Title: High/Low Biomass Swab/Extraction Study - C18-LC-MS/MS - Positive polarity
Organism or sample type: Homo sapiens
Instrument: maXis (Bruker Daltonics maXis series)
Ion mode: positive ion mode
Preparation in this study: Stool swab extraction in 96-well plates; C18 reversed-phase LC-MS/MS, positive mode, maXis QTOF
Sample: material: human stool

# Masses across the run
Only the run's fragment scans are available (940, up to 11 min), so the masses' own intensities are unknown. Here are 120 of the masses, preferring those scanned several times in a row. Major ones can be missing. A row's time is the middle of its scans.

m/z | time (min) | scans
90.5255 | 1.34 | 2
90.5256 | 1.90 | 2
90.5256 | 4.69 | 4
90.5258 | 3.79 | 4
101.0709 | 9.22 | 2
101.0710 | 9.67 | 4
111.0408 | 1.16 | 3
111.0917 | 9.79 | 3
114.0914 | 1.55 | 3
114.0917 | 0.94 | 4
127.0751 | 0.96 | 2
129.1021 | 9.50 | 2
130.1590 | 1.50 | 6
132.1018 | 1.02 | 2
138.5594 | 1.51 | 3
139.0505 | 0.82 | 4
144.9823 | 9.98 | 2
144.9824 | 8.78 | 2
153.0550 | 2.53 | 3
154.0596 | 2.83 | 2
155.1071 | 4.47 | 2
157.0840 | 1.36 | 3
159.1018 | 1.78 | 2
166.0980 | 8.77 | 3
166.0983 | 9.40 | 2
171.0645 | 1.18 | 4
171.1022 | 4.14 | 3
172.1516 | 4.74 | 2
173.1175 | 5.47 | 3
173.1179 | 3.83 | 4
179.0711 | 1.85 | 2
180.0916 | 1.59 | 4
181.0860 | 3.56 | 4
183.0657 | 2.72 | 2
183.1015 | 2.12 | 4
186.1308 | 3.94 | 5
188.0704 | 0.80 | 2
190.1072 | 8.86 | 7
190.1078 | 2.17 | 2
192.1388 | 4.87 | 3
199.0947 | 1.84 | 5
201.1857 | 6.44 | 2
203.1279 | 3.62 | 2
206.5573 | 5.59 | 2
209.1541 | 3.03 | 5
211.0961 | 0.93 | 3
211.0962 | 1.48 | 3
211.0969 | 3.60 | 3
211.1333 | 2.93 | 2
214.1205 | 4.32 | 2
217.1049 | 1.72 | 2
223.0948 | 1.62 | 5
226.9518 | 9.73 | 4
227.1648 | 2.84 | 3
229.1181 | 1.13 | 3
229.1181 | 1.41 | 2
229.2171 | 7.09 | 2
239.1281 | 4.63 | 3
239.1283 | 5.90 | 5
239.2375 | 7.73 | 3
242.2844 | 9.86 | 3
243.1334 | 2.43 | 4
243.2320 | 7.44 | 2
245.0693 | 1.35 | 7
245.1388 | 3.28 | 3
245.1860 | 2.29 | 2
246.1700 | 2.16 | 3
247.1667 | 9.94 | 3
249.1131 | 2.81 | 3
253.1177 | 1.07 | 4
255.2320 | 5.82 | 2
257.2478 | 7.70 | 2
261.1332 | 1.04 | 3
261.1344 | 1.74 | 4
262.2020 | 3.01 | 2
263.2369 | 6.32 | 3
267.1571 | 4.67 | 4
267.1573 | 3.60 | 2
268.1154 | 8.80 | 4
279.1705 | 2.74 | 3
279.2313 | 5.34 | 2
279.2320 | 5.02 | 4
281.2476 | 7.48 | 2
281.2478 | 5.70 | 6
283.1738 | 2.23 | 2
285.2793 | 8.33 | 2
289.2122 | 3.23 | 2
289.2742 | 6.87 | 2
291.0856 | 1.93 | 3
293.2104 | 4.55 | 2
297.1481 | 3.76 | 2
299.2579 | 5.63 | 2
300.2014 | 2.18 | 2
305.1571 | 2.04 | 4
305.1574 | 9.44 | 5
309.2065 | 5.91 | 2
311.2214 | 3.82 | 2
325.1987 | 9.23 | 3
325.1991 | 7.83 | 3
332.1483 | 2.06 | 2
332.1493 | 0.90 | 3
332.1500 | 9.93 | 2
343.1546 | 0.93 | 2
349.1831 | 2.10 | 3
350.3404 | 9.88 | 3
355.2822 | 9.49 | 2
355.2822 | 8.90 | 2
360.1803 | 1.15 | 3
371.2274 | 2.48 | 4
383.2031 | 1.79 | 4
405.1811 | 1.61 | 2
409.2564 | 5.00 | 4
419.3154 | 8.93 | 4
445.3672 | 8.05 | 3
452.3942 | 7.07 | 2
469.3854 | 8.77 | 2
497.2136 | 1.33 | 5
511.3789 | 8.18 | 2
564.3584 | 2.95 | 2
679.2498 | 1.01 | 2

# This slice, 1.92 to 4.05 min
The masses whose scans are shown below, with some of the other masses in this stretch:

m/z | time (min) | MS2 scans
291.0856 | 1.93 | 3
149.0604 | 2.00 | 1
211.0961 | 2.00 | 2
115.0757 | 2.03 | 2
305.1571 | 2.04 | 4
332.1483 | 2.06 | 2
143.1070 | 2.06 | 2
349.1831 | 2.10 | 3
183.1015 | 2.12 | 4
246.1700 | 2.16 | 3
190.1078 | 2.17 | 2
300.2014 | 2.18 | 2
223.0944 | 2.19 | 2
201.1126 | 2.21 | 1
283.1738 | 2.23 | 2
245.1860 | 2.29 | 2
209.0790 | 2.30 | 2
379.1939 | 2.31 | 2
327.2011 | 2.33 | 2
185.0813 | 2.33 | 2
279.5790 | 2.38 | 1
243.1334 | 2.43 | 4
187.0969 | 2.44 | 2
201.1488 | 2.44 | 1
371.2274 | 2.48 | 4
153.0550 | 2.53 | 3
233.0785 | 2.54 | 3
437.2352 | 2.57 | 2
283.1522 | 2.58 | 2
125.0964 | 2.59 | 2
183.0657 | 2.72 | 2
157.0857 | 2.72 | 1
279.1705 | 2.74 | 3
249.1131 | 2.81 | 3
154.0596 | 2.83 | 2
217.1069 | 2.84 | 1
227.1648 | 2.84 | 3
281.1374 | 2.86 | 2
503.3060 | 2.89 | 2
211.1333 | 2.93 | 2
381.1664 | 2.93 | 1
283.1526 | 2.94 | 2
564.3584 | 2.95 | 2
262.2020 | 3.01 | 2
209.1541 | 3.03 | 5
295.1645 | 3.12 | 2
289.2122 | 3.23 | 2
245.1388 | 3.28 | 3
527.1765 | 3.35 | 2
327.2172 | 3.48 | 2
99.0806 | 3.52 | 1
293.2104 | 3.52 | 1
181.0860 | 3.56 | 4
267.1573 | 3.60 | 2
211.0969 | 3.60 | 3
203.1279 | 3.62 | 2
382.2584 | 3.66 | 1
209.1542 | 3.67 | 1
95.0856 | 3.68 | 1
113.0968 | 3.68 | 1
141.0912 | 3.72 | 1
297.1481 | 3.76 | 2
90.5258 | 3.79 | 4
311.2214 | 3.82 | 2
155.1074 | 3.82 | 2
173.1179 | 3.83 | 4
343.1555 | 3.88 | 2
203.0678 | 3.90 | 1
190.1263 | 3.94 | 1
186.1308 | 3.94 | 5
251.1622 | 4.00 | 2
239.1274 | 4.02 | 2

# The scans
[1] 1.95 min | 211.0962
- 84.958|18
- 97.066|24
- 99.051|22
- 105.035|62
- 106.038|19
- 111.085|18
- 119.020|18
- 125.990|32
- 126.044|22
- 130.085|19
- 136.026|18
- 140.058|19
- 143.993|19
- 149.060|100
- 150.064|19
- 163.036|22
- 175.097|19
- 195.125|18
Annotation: Tentative composition C11H15O4+. Some main peaks are unassigned, so the spectrum may be mixed.

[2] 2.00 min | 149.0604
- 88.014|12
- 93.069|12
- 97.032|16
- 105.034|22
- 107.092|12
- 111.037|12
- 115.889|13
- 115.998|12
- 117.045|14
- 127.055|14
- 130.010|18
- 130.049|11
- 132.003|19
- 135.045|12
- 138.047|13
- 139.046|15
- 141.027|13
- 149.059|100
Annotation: Tentative composition C9H9O2+. Some main peaks are unassigned, so the spectrum may be mixed.

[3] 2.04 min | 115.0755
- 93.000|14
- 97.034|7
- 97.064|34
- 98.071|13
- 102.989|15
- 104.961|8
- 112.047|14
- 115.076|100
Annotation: Ion C6H11O2+, likely [M+H]+ of C6H10O2; structure open.

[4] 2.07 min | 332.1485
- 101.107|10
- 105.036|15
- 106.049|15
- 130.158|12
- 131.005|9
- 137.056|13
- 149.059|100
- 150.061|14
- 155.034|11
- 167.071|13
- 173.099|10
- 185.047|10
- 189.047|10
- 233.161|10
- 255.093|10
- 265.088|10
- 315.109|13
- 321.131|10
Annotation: Tentative composition C18H22NO5+. This scan alone may not settle the call.
Assigned peaks:
106.049: C3H8NO3+
149.059: C9H9O2+
155.034: C7H7O4+
167.071: C9H11O3+
265.088: C17H13O3+

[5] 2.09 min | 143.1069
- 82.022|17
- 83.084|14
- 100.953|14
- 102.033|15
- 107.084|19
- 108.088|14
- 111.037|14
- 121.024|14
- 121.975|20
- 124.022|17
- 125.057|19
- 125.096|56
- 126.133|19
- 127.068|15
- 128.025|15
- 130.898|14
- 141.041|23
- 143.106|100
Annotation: Ion formula C8H15O2+; adduct and structure open. Some main peaks are unassigned, so the spectrum may be mixed.

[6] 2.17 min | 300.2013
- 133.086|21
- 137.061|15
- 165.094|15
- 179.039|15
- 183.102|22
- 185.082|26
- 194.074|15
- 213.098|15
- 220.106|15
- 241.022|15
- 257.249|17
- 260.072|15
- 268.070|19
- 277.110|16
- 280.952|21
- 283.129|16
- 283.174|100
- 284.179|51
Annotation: Tentative composition C12H30NO7+. This scan alone may not settle the call. Some main peaks are unassigned, so the spectrum may be mixed.

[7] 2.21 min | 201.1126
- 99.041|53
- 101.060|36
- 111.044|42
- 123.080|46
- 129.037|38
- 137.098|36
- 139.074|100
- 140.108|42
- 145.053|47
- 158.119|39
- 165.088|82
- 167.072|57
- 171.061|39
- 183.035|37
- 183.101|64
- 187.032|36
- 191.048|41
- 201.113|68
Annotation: Tentative composition C10H17O4+. Some main peaks are unassigned, so the spectrum may be mixed.

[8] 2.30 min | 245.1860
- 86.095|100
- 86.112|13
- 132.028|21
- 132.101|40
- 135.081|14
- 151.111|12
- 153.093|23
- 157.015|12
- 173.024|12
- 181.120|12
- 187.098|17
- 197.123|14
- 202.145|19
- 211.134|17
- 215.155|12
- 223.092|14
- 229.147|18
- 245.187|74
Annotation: Tentative composition C12H25N2O3+. Some main peaks are unassigned, so the spectrum may be mixed.

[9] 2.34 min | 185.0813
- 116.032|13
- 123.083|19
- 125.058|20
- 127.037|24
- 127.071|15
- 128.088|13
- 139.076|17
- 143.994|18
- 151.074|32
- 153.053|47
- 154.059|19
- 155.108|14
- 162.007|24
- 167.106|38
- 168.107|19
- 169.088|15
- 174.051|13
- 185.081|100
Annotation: Ion formula C9H13O4+; adduct and structure open. This scan alone may not settle the call. Some main peaks are unassigned, so the spectrum may be mixed.

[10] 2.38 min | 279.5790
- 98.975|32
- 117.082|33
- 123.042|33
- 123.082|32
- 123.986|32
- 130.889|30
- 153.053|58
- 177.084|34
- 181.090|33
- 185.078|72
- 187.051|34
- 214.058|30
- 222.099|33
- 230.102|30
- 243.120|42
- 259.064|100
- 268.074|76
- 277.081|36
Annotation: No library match. No formula scored well.

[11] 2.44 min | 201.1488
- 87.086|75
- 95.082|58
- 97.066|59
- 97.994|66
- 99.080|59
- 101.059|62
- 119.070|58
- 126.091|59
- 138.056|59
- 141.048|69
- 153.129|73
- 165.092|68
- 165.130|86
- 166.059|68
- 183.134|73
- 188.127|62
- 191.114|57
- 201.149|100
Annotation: Tentative composition C11H21O3+. Some main peaks are unassigned, so the spectrum may be mixed.

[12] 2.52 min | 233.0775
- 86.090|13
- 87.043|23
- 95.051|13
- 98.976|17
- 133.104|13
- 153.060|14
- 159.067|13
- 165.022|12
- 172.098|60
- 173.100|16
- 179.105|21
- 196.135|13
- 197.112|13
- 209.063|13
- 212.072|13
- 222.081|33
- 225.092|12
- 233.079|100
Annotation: Tentative composition C11H14NaO4+. This ion alone may not settle the call. Some main peaks are unassigned, so the spectrum may be mixed.

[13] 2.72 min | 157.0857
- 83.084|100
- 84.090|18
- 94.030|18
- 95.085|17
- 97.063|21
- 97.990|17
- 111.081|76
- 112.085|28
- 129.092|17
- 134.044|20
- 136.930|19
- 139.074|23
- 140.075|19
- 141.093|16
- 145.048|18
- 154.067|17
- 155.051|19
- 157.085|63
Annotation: Tentative composition C8H13O3+. Some main peaks are unassigned, so the spectrum may be mixed.

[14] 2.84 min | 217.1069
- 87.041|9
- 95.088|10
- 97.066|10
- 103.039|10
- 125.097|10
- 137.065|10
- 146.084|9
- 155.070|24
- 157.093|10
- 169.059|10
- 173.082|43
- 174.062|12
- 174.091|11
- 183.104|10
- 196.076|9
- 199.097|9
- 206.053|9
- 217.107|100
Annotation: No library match. Formula candidates: C10H17O5+ 0.57. The first would be C10H16O5 as [M+H]+. Under C10H17O5+: assigned ions: 199.097 C10H15O4+, 173.082 C8H13O4+, 155.070 C8H11O3+, 125.097 C8H13O+, 103.039 C4H7O3+, 97.066 C6H9O+. Precursor loses H2O to 199.097.

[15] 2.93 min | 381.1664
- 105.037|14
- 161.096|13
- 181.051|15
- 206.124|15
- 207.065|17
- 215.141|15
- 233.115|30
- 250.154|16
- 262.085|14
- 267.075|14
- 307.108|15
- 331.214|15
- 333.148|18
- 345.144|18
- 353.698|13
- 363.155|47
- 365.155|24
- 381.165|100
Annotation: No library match. No formula scored well. Precursor loses H2O to 363.155, 2 H2O to 345.144.

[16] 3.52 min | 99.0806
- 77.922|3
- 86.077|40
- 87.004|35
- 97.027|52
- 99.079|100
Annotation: Tentative composition C6H11O+. May be an in-source fragment.

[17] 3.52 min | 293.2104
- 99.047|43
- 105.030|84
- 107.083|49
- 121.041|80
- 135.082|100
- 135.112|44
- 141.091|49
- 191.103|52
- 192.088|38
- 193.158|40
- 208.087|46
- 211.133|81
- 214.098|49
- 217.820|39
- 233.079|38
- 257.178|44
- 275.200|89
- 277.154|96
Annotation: Tentative composition C18H29O3+. This scan alone may not settle the call. Some main peaks are unassigned, so the spectrum may be mixed.

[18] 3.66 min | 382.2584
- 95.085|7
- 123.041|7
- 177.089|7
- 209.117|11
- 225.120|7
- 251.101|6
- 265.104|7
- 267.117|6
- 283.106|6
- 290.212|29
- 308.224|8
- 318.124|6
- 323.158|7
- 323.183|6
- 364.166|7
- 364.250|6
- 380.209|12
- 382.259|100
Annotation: Tentative composition C21H36NO5+.

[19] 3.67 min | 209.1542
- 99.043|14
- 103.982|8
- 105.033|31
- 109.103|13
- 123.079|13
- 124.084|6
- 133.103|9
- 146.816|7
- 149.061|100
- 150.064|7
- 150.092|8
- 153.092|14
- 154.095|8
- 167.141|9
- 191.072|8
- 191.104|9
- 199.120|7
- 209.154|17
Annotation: Tentative composition C13H21O2+.

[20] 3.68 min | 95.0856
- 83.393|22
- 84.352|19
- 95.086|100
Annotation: Tentative composition C7H11+. This ion alone may not settle the call.

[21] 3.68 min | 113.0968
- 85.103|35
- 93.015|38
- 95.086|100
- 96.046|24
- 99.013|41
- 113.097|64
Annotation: Ion C7H13O+, likely [M+H]+ of C7H12O; structure open.
Assigned peaks:
85.103: C6H13+
95.086: C7H11+
113.097: C7H13O+ precursor
Ranked candidates for C7H12O [M+H]+:
5-Methyl-5-hexen-2-one, C=C(C)CCC(C)=O (0.25)
2-methylcyclohexanone, CC1CCCCC1=O (0.19)
2,2-dimethyl-5-methylideneoxolane, C=C1CCC(C)(C)O1 (0.05)
none of these (0.51)

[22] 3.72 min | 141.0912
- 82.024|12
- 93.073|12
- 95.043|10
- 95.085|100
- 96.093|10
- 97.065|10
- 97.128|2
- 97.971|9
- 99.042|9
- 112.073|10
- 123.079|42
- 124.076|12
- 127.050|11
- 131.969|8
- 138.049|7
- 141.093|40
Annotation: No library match. Formula candidates: C8H13O2+ 0.96. Under C8H13O2+: assigned product ions: 123.079 C8H11O+, 97.065 C6H9O+, 95.085 C7H11+. Precursor loses CH2O2 to 95.085.

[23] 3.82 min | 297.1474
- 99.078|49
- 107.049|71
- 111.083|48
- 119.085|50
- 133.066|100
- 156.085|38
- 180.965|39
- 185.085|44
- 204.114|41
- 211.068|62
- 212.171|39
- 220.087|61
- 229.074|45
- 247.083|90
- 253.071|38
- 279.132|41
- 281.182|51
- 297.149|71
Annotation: Tentative composition C19H21O3+. This scan alone may not settle the call. Some main peaks are unassigned, so the spectrum may be mixed.

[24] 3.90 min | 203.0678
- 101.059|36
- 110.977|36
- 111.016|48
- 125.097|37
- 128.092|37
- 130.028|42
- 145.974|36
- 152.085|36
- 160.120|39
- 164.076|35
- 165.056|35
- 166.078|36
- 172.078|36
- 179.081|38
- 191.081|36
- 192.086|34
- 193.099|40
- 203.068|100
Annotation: Ion formula C10H12NaO3+; adduct and structure open. This ion alone may not settle the call. Some main peaks are unassigned, so the spectrum may be mixed.

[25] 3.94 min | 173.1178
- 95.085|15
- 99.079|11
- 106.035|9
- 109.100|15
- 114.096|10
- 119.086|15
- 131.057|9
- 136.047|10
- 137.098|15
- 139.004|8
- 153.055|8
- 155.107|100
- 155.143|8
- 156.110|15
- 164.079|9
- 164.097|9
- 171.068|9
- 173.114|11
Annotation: Ion C9H17O3+, likely [M+H]+ of C9H16O3; structure open.
Assigned peaks:
95.085: C7H11+
99.079: C6H11O+
109.100: C8H13+
119.086: C9H11+
155.107: C9H15O2+

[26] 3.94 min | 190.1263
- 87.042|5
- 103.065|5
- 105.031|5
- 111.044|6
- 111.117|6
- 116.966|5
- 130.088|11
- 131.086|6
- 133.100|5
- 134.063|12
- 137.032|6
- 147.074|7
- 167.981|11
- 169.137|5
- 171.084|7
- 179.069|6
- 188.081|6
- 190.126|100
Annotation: Tentative composition C9H20NOS+.

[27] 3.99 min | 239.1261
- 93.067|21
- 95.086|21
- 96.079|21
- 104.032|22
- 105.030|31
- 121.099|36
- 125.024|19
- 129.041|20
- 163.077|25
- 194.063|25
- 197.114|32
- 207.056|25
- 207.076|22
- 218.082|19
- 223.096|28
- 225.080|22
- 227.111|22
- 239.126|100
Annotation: Tentative composition C13H19O4+. This scan alone may not settle the call. Some main peaks are unassigned, so the spectrum may be mixed.

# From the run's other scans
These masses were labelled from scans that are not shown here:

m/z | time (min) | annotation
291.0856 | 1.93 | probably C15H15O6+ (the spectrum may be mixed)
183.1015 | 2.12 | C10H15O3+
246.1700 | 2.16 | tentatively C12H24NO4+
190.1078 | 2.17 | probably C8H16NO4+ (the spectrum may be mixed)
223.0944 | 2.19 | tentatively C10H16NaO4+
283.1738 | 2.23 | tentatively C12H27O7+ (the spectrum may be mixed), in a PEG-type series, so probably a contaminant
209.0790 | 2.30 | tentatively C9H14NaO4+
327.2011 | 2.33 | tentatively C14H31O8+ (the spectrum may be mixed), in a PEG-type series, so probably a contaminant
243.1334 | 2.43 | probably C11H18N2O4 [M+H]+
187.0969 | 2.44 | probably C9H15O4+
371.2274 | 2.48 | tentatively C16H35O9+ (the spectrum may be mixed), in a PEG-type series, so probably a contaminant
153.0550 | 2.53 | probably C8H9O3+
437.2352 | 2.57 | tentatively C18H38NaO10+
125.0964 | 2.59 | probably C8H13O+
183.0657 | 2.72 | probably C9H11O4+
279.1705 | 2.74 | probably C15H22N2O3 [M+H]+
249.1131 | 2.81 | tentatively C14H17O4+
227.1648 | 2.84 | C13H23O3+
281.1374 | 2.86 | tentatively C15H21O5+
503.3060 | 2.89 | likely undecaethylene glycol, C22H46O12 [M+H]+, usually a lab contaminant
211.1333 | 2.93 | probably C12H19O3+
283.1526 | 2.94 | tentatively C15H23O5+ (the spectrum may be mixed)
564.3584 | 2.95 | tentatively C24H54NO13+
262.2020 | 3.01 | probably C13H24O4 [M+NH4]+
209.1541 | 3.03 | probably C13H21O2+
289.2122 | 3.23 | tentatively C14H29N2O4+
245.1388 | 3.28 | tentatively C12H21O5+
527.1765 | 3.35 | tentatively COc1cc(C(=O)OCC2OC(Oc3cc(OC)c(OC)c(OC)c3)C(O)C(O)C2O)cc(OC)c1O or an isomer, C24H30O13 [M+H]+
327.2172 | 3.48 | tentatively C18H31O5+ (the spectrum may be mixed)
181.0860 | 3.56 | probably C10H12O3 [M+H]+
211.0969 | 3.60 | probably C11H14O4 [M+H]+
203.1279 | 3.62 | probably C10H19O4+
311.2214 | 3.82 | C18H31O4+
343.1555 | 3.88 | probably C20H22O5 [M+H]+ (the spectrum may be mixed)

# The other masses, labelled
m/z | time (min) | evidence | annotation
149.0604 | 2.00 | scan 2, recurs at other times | tentatively C9H9O2+ (the spectrum may be mixed) (perhaps background, or a peak's tail)
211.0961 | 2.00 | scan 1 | tentatively C11H15O4+ (the spectrum may be mixed)
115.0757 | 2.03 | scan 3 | probably C6H10O2 [M+H]+
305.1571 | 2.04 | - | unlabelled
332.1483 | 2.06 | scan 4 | tentatively C18H22NO5+
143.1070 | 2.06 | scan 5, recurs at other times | probably C8H15O2+ (the spectrum may be mixed) (perhaps background, or a peak's tail)
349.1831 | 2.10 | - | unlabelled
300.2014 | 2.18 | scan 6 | tentatively C12H30NO7+ (the spectrum may be mixed)
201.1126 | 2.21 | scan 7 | tentatively C10H17O4+ (the spectrum may be mixed)
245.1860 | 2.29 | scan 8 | tentatively C12H25N2O3+ (the spectrum may be mixed)
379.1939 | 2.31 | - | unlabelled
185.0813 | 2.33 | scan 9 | probably C9H13O4+ (the spectrum may be mixed)
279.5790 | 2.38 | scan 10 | unlabelled
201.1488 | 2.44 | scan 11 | tentatively C11H21O3+ (the spectrum may be mixed)
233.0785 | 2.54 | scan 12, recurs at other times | tentatively C11H14NaO4+ (the spectrum may be mixed) (perhaps background, or a peak's tail)
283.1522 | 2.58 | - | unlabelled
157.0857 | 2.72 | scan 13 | tentatively C8H13O3+ (the spectrum may be mixed)
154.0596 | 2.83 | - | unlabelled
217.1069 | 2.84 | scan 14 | unlabelled
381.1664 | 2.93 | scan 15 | unlabelled
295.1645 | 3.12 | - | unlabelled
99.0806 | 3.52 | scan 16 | tentatively C6H11O+
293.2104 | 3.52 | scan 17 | tentatively C18H29O3+ (the spectrum may be mixed)
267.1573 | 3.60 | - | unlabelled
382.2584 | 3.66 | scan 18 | tentatively C21H36NO5+
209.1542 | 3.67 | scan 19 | tentatively C13H21O2+
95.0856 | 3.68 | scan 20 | tentatively C7H11+
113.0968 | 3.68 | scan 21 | probably C7H12O [M+H]+
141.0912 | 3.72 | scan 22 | unlabelled
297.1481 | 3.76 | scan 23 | tentatively C19H21O3+ (the spectrum may be mixed)
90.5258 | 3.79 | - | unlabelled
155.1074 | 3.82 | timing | probably [M+H-H2O]+ of the molecule that gives 173.1179 (C9H16O3)
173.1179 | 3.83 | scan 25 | probably C9H16O3 [M+H]+
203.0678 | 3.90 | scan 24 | probably C10H12NaO3+ (the spectrum may be mixed)
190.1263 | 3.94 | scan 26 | tentatively C9H20NOS+
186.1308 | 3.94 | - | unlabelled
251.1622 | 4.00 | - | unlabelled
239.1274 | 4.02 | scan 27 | tentatively C13H19O4+ (the spectrum may be mixed)

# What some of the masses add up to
- At 3.83 min, 2 masses probably come from one molecule, C9H16O3: 173.1179 [M+H]+ and 155.1074 [M+H-H2O]+.